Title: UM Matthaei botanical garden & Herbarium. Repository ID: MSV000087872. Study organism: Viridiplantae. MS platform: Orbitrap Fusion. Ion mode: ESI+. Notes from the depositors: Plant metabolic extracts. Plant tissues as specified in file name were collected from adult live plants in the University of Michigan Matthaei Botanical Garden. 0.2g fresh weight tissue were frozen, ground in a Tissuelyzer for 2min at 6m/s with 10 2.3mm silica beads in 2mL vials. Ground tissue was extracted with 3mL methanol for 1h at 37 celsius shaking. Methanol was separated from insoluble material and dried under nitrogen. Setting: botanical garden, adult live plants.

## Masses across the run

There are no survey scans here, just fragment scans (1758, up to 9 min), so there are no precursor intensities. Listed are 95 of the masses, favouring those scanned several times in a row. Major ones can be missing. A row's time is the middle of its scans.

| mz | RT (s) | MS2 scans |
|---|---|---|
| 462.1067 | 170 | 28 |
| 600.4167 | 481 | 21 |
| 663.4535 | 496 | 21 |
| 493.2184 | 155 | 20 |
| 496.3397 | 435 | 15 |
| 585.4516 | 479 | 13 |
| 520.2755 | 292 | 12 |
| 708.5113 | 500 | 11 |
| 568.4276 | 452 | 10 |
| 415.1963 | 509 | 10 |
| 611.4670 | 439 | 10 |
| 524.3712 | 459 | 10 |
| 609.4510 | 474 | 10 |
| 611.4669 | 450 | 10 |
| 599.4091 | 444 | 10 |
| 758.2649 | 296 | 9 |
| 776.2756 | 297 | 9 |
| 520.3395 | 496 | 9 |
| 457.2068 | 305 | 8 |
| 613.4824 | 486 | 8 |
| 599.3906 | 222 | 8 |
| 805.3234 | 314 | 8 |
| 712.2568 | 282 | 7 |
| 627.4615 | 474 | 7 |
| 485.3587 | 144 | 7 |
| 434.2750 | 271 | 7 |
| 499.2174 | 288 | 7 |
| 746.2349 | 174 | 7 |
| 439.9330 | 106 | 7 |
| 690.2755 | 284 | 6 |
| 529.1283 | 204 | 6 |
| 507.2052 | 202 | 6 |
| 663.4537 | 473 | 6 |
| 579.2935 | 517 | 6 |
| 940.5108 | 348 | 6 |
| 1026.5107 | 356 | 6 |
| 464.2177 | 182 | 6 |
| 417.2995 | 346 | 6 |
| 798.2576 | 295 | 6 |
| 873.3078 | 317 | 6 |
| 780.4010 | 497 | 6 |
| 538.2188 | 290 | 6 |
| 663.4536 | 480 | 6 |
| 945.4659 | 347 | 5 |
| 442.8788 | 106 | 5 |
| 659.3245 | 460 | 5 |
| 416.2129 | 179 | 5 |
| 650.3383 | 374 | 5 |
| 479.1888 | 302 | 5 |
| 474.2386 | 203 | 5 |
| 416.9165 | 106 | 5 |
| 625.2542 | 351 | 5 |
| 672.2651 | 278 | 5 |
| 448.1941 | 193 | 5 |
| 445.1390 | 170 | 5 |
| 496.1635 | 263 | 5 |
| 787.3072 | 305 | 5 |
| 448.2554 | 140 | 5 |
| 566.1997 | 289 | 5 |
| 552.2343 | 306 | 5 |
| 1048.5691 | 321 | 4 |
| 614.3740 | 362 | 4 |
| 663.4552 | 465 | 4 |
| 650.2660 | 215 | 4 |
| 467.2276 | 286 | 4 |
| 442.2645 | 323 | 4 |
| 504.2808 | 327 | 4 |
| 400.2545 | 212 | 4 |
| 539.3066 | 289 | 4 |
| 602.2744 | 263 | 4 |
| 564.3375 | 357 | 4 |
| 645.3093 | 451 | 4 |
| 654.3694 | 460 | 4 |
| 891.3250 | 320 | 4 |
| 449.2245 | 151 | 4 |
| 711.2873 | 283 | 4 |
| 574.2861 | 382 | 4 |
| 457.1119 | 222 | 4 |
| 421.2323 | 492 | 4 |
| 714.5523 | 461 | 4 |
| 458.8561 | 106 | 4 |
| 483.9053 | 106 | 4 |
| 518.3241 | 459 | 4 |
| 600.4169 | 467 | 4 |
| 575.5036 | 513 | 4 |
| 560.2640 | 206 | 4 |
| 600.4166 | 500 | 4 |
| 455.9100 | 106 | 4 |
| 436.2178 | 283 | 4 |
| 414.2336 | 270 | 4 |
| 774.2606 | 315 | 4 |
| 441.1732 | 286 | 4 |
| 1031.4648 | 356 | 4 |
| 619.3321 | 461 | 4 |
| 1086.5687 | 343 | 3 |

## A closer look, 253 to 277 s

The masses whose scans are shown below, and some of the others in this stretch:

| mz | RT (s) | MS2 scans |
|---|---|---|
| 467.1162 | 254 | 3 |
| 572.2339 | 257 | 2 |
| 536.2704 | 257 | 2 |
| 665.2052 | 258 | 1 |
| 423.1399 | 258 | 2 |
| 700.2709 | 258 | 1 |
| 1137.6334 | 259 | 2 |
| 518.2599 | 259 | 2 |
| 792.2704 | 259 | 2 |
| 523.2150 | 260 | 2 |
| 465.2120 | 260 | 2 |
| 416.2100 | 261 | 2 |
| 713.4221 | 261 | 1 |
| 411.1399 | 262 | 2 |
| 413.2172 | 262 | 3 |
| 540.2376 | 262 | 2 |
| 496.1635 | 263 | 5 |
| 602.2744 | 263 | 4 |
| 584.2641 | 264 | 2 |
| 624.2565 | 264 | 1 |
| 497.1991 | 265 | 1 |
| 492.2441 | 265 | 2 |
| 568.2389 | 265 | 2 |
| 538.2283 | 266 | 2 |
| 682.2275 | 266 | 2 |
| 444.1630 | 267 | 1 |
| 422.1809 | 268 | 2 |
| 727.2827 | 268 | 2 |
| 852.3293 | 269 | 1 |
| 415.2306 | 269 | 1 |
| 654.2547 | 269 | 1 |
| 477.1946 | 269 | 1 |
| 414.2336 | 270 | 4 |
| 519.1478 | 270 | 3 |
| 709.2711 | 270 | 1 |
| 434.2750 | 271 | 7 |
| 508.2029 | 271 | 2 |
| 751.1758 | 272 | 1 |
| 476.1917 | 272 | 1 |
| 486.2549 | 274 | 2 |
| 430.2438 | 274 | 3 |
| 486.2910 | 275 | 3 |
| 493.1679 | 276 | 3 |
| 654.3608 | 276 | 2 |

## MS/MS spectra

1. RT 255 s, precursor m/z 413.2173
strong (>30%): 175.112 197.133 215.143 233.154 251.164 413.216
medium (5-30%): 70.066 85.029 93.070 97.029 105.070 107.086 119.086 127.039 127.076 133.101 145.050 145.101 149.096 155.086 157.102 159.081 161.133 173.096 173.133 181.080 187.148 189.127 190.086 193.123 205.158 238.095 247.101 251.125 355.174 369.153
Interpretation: Ion C21H33O8+, likely [M+H]+ of C21H32O8; structure open. Estimated probability 0.91.
Fragment ions:
- m/z 85.029 C4H5O2+
- m/z 93.070 C7H9+
- m/z 97.029 C5H5O2+
- m/z 105.070 C8H9+
- m/z 107.086 C8H11+
- m/z 119.086 C9H11+
- m/z 127.039 C6H7O3+
- m/z 127.076 C7H11O2+
- m/z 133.101 C10H13+
- m/z 145.050 C6H9O4+
- m/z 145.101 C11H13+
- m/z 149.096 C10H13O+
- m/z 155.086 C12H11+
- m/z 157.102 C12H13+
- m/z 159.081 C11H11O+
- m/z 161.133 C12H17+
- m/z 173.096 C12H13O+
- m/z 173.133 C13H17+
- m/z 175.112 C12H15O+
- m/z 187.148 C14H19+
- m/z 189.127 C13H17O+
- m/z 193.123 C12H17O2+
- m/z 197.133 C15H17+
- m/z 205.158 C14H21O+
- m/z 215.143 C15H19O+
- m/z 233.154 C15H21O2+
- m/z 251.164 C15H23O3+
- m/z 413.216 C21H33O8+ (precursor)

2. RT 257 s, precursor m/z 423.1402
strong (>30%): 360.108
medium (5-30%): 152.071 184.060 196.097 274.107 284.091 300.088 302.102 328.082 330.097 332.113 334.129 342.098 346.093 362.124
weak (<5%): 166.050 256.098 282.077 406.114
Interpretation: Ion formula probably C19H23N2O9+. Estimated probability 0.63.
Fragment ions:
- m/z 152.071 C8H10NO2+
- m/z 166.050 C8H8NO3+
- m/z 184.060 C8H10NO4+
- m/z 196.097 C10H14NO3+
- m/z 274.107 C15H16NO4+
- m/z 284.091 C16H14NO4+
- m/z 300.088 C16H14NO5+
- m/z 302.102 C16H16NO5+
- m/z 328.082 C17H14NO6+
- m/z 330.097 C17H16NO6+ (C2H7NO3 lost)
- m/z 332.113 C17H18NO6+ (C2H5NO3 lost)
- m/z 334.129 C17H20NO6+ (C2H3NO3 lost)
- m/z 342.098 C18H16NO6+
- m/z 346.093 C17H16NO7+ (C2H7NO2 lost)
- m/z 360.108 C18H18NO7+ (CH5NO2 lost)
- m/z 362.124 C18H20NO7+ (CH3NO2 lost)
- m/z 406.114 C19H20NO9+ (NH3 lost)

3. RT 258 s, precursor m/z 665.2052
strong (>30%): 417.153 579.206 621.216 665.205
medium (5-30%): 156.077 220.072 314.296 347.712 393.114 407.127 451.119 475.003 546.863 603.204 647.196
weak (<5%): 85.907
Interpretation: Ion formula probably C29H38NaO16+. Estimated probability 0.86.
Fragment ions:
- m/z 220.072 C10H13NaO4+•
- m/z 417.153 C20H26NaO8+
- m/z 579.206 C26H36NaO13+ (C3H2O3 lost)
- m/z 603.204 C28H36NaO13+ (CH2O3 lost)
- m/z 621.216 C28H38NaO14+ (CO2 lost)
- m/z 647.196 C29H36NaO15+ (H2O lost)
- m/z 665.205 C29H38NaO16+ (precursor)

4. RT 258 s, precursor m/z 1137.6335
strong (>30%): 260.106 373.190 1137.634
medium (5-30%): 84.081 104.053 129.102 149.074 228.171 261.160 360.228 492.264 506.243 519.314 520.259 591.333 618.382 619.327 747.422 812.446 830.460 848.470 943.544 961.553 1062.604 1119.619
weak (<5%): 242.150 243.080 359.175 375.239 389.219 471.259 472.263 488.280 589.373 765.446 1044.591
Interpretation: [M+H]+ of C52H88N12O14S; a weak lead is CCC(C)C(NC(=O)C(CCC(N)=O)NC(=O)C(N)CCSC)C(=O)NC(Cc1ccccc1)C(=O)NC(C(=O)NC(CCCCN)C(=O)NC(C(=O)NC(CC(C)C)C(=O)NC(C(=O)NCC(=O)O)C(C)O)C(C)O)C(C)C or something close to it. Estimated probability 0.51.
Fragment ions:
- m/z 84.081 C5H10N+
- m/z 104.053 C4H10NS+
- m/z 129.102 C6H13N2O+
- m/z 149.074 C5H13N2OS+
- m/z 228.171 C11H22N3O2+
- m/z 242.150 C11H20N3O3+
- m/z 261.160 C15H21N2O2+
- m/z 1044.591 C50H82N11O11S+ (C2H7NO3 lost)
- m/z 1062.604 C50H84N11O12S+ (C2H5NO2 lost)
- m/z 1137.634 C52H89N12O14S+ (precursor)

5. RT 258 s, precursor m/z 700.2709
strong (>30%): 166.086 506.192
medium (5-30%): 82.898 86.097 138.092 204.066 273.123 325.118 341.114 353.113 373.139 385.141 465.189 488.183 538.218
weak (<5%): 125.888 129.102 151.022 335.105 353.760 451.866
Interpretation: Ion formula probably C34H42N3O13+. Estimated probability 0.73.
Fragment ions:
- m/z 86.097 C5H12N+
- m/z 129.102 C6H13N2O+
- m/z 138.092 C8H12NO+
- m/z 166.086 C9H12NO2+
- m/z 204.066 C11H10NO3+
- m/z 273.123 C15H17N2O3+
- m/z 325.118 C18H17N2O4+
- m/z 341.114 C18H17N2O5+
- m/z 353.113 C19H17N2O5+
- m/z 373.139 C19H21N2O6+
- m/z 385.141 C20H21N2O6+
- m/z 465.189 C22H29N2O9+
- m/z 506.192 C27H28N3O7+
- m/z 538.218 C28H32N3O8+

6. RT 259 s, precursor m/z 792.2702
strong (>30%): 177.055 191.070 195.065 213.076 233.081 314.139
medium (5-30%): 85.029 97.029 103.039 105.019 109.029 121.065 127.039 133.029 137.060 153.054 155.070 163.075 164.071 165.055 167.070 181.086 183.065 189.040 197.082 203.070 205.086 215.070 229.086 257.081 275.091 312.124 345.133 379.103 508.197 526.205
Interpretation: Ion formula probably C37H46NO18+. Estimated probability 0.81.
Fragment ions:
- m/z 85.029 C4H5O2+
- m/z 97.029 C5H5O2+
- m/z 103.039 C4H7O3+
- m/z 105.019 C3H5O4+
- m/z 109.029 C6H5O2+
- m/z 121.065 C8H9O+
- m/z 127.039 C6H7O3+
- m/z 133.029 C8H5O2+
- m/z 137.060 C8H9O2+
- m/z 153.054 C8H9O3+
- m/z 155.070 C8H11O3+
- m/z 163.075 C10H11O2+
- m/z 164.071 C9H10NO2+
- m/z 165.055 C9H9O3+
- m/z 167.070 C9H11O3+
- m/z 177.055 C10H9O3+
- m/z 181.086 C10H13O3+
- m/z 183.065 C9H11O4+
- m/z 189.040 C7H9O6+
- m/z 191.070 C11H11O3+
- m/z 195.065 C10H11O4+
- m/z 197.082 C10H13O4+
- m/z 203.070 C12H11O3+
- m/z 205.086 C12H13O3+
- m/z 213.076 C10H13O5+
- m/z 215.070 C13H11O3+
- m/z 229.086 C14H13O3+
- m/z 233.081 C13H13O4+
- m/z 257.081 C15H13O4+
- m/z 275.091 C15H15O5+
- m/z 312.124 C18H18NO4+
- m/z 314.139 C18H20NO4+
- m/z 345.133 C19H21O6+
- m/z 379.103 C18H19O9+
- m/z 508.197 C28H30NO8+

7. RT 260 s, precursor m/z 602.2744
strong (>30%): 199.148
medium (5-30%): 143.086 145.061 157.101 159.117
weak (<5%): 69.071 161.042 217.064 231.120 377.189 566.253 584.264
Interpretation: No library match. Formula: undetermined. Small ions: 159.117 C12H15+, 157.101 C12H13+, 145.061 C5H9N2O3+, 143.086 C11H11+.

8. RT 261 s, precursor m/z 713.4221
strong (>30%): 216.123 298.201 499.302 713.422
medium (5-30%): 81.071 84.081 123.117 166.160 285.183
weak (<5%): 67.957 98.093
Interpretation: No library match. Tentative formulas, best first: C36H61N2O12+, score 0.29. Small ions: 123.117 C9H15+, 84.081 C5H10N+.

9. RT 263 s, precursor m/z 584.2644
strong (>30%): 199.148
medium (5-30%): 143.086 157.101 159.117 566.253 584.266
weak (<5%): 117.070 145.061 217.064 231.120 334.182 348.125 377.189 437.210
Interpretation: Ion formula probably C27H42N3O9S+. Estimated probability 0.51.
Fragment ions:
- m/z 143.086 C11H11+
- m/z 145.061 C5H9N2O3+
- m/z 157.101 C12H13+
- m/z 159.117 C12H15+
- m/z 199.148 C15H19+
- m/z 566.253 C27H40N3O8S+ (H2O lost)
- m/z 584.266 C27H42N3O9S+ (precursor)

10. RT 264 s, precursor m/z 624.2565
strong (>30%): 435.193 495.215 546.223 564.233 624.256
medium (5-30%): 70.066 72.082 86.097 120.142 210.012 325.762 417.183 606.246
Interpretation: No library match. Formula: undetermined. Losses from the precursor: H2O to 606.246, C5H7NO3 to 495.215.

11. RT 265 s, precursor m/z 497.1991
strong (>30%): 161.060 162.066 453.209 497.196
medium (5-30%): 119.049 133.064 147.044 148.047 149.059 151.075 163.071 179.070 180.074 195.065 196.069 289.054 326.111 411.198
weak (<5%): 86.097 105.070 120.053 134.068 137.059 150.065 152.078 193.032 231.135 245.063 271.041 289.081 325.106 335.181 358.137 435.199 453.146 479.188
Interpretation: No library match. Formula: undetermined. Losses from the precursor: CO2 to 453.209. Small ions: 105.070 C8H9+.

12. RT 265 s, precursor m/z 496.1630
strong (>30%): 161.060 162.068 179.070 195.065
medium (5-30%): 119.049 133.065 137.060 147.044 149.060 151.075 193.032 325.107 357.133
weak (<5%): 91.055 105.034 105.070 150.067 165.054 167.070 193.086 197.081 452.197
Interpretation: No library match. Tentative formulas, best first: C23H30NO9S+, score 0.62. If C23H30NO9S+: peaks explained: 357.133 C20H21O6+, 325.107 C19H17O5+, 197.081 C10H13O4+, 195.065 C10H11O4+, 193.032 C10H9O2S+, 179.070 C10H11O3+, 161.060 C10H9O2+, 151.075 C9H11O2+, 149.060 C9H9O2+, 147.044 C9H7O2+, 137.060 C8H9O2+, 133.065 C9H9O+, 119.049 C8H7O+.

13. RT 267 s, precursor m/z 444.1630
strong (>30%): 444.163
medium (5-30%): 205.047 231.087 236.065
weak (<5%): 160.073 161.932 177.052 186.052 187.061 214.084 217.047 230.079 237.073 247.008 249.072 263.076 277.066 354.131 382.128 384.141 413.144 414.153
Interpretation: Ion C21H27NNaO8+, likely [M+Na]+ of C21H27NO8; structure open. Another ion of the same compound would help confirm this. Estimated probability 0.81.
Fragment ions:
- m/z 160.073 C8H11NNaO+
- m/z 177.052 C8H10NaO3+
- m/z 186.052 C9H9NNaO2+
- m/z 205.047 C9H10NaO4+
- m/z 214.084 C11H13NNaO2+
- m/z 217.047 C10H10NaO4+
- m/z 230.079 C11H13NNaO3+
- m/z 231.087 C10H15O6+
- m/z 236.065 C10H13NaO5+•
- m/z 237.073 C10H14NaO5+
- m/z 263.076 C10H15O8+
- m/z 354.131 C18H21NNaO5+ (C3H6O3 lost)
- m/z 413.144 C20H24NNaO7+•
- m/z 414.153 C20H25NNaO7+ (CH2O lost)
- m/z 444.163 C21H27NNaO8+ (precursor)

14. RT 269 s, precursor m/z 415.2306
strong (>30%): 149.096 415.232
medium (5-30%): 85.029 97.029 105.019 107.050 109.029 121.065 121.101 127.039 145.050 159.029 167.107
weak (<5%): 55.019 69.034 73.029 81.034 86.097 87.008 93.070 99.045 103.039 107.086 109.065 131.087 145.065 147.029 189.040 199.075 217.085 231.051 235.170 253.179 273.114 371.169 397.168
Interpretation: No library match. Tentative formulas, best first: C19H36NaO8+, score 0.17. Small ions: 167.107 C10H15O2+, 159.029 C6H7O5+, 149.096 C10H13O+, 145.050 C6H9O4+, 127.039 C6H7O3+, 121.101 C9H13+, 121.065 C8H9O+, 109.065 C7H9O+, 109.029 C6H5O2+, 107.086 C8H11+, 107.050 C7H7O+, 105.019 C3H5O4+, 99.045 C5H7O2+, 97.029 C5H5O2+, 87.008 C3H3O3+, 86.097 C5H12N+, 85.029 C4H5O2+.

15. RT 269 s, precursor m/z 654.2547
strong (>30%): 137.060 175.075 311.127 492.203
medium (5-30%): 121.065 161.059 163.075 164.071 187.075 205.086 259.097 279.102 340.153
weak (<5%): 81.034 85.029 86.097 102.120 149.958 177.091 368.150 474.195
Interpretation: Ion formula probably C34H40NO12+. Estimated probability 0.75.
Fragment ions:
- m/z 86.097 C5H12N+
- m/z 121.065 C8H9O+
- m/z 137.060 C8H9O2+
- m/z 161.059 C10H9O2+
- m/z 163.075 C10H11O2+
- m/z 164.071 C9H10NO2+
- m/z 175.075 C11H11O2+
- m/z 187.075 C12H11O2+
- m/z 205.086 C12H13O3+
- m/z 259.097 C15H15O4+
- m/z 279.102 C18H15O3+
- m/z 311.127 C19H19O4+
- m/z 368.150 C21H22NO5+
- m/z 492.203 C28H30NO7+

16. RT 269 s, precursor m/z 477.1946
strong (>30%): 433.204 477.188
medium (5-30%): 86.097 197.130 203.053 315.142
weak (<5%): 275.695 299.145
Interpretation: Ion formula C24H30NO9+; adduct and structure open. The selected precursor is its M+1 isotope peak.

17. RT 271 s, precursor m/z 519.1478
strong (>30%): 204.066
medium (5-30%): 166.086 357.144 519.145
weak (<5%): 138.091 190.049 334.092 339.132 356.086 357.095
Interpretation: Ion formula C23H28NaO12+; adduct and structure open. A better scan would help confirm this. Much of the strong signal is not assigned to this ion.

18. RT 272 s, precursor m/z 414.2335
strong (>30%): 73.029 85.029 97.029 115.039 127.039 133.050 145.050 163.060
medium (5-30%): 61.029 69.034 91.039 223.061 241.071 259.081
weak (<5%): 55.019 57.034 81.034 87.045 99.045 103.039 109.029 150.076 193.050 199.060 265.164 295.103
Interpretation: [M+NH4]+ of C17H32O10; a weak lead is hexyl 6-O-pentopyranosylhexopyranoside, CCCCCCOC1OC(COC2OCC(O)C(O)C2O)C(O)C(O)C1O or something close to it. Estimated probability 0.53.
Possible structures for C17H32O10 [M+NH4]+ (probability):
- hexyl 6-O-pentopyranosylhexopyranoside, CCCCCCOC1OC(COC2OCC(O)C(O)C2O)C(O)C(O)C1O 42%
- 1-Hexanol arabinosylglucoside, CCCCCCOC1OC(COC2OC(CO)C(O)C2O)C(O)C(O)C1O 9%
- none of these 49%
Fragment ions:
- m/z 57.034 C3H5O+
- m/z 61.029 C2H5O2+
- m/z 69.034 C4H5O+
- m/z 73.029 C3H5O2+
- m/z 85.029 C4H5O2+
- m/z 91.039 C3H7O3+
- m/z 97.029 C5H5O2+
- m/z 109.029 C6H5O2+
- m/z 115.039 C5H7O3+
- m/z 127.039 C6H7O3+
- m/z 133.050 C5H9O4+
- m/z 145.050 C6H9O4+
- m/z 163.060 C6H11O5+
- m/z 223.061 C11H11O5+

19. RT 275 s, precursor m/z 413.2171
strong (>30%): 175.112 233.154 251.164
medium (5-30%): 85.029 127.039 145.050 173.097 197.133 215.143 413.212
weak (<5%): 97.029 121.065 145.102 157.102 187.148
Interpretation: Ion C21H33O8+, likely [M+H]+ of C21H32O8; structure open. Estimated probability 0.88.
Fragment ions:
- m/z 85.029 C4H5O2+
- m/z 97.029 C5H5O2+
- m/z 127.039 C6H7O3+
- m/z 145.050 C6H9O4+
- m/z 157.102 C12H13+
- m/z 173.097 C12H13O+
- m/z 175.112 C12H15O+
- m/z 197.133 C15H17+
- m/z 215.143 C15H19O+
- m/z 233.154 C15H21O2+
- m/z 251.164 C15H23O3+

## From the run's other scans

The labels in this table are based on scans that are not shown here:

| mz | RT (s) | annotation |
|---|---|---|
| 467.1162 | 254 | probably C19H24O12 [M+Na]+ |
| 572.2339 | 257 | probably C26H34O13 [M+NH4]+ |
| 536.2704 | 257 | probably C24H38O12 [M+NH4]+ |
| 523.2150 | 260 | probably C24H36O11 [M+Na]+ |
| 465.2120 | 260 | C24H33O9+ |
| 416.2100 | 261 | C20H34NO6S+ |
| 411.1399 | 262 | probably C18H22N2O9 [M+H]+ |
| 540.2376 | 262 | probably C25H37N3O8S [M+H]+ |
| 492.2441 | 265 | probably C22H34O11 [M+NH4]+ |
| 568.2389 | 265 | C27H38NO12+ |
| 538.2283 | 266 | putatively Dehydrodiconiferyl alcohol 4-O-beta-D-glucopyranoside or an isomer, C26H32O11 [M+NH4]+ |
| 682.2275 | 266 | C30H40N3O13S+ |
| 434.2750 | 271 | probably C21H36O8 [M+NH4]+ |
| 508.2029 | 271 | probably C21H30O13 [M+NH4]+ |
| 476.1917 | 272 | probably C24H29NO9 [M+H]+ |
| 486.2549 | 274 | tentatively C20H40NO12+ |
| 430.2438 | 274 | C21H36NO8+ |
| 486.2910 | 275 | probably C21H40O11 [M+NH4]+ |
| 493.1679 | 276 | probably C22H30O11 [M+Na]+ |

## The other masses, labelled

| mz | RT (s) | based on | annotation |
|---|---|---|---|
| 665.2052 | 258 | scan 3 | tentatively C29H38NaO16+ |
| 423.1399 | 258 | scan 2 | tentatively C19H23N2O9+ |
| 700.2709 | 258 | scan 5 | tentatively C34H42N3O13+ |
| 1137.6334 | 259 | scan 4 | tentatively CCC(C)C(NC(=O)C(CCC(N)=O)NC(=O)C(N)CCSC)C(=O)NC(Cc1ccccc1)C(=O)NC(C(=O)NC(CCCCN)C(=O)NC(C(=O)NC(CC(C)C)C(=O)NC(C(=O)NCC(=O)O)C(C)O)C(C)O)C(C)C or an isomer, C52H88N12O14S [M+H]+ |
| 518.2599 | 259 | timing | probably [M+NH4]+ of the molecule that gives 523.2150 (C24H36O11) |
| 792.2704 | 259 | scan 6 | tentatively C37H46NO18+ |
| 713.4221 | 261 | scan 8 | unlabelled |
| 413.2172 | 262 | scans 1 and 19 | probably C21H32O8 [M+H]+ |
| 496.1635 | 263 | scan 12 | unlabelled |
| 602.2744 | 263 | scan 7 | unlabelled |
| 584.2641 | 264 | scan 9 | tentatively C27H42N3O9S+ |
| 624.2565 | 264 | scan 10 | unlabelled |
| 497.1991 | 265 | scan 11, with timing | probably [M+Na]+ of the molecule that gives 492.2441 (C22H34O11) |
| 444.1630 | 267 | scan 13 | probably C21H27NO8 [M+Na]+ |
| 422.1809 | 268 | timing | probably [M+H]+ of the molecule that gives 444.1630 (C21H27NO8) |
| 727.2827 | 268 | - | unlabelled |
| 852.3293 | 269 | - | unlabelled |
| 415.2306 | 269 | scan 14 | unlabelled |
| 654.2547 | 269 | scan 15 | tentatively C34H40NO12+ |
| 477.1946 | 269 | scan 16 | perhaps an isotope peak of C24H30NO9+ |
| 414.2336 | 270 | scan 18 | tentatively hexyl 6-O-pentopyranosylhexopyranoside or an isomer, C17H32O10 [M+NH4]+ |
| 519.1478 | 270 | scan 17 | probably C23H28NaO12+ (the spectrum may be mixed) |
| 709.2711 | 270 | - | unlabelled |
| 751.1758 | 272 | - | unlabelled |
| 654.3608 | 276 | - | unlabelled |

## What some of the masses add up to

- At 260 s, 2 masses probably come from one molecule, C24H36O11: 523.2150 [M+Na]+ and 518.2599 [M+NH4]+.
- At 265 s, 2 masses probably come from one molecule, C22H34O11: 492.2441 [M+NH4]+ and 497.1991 [M+Na]+.
- At 267 s, 2 masses probably come from one molecule, C21H27NO8: 444.1630 [M+Na]+ and 422.1809 [M+H]+.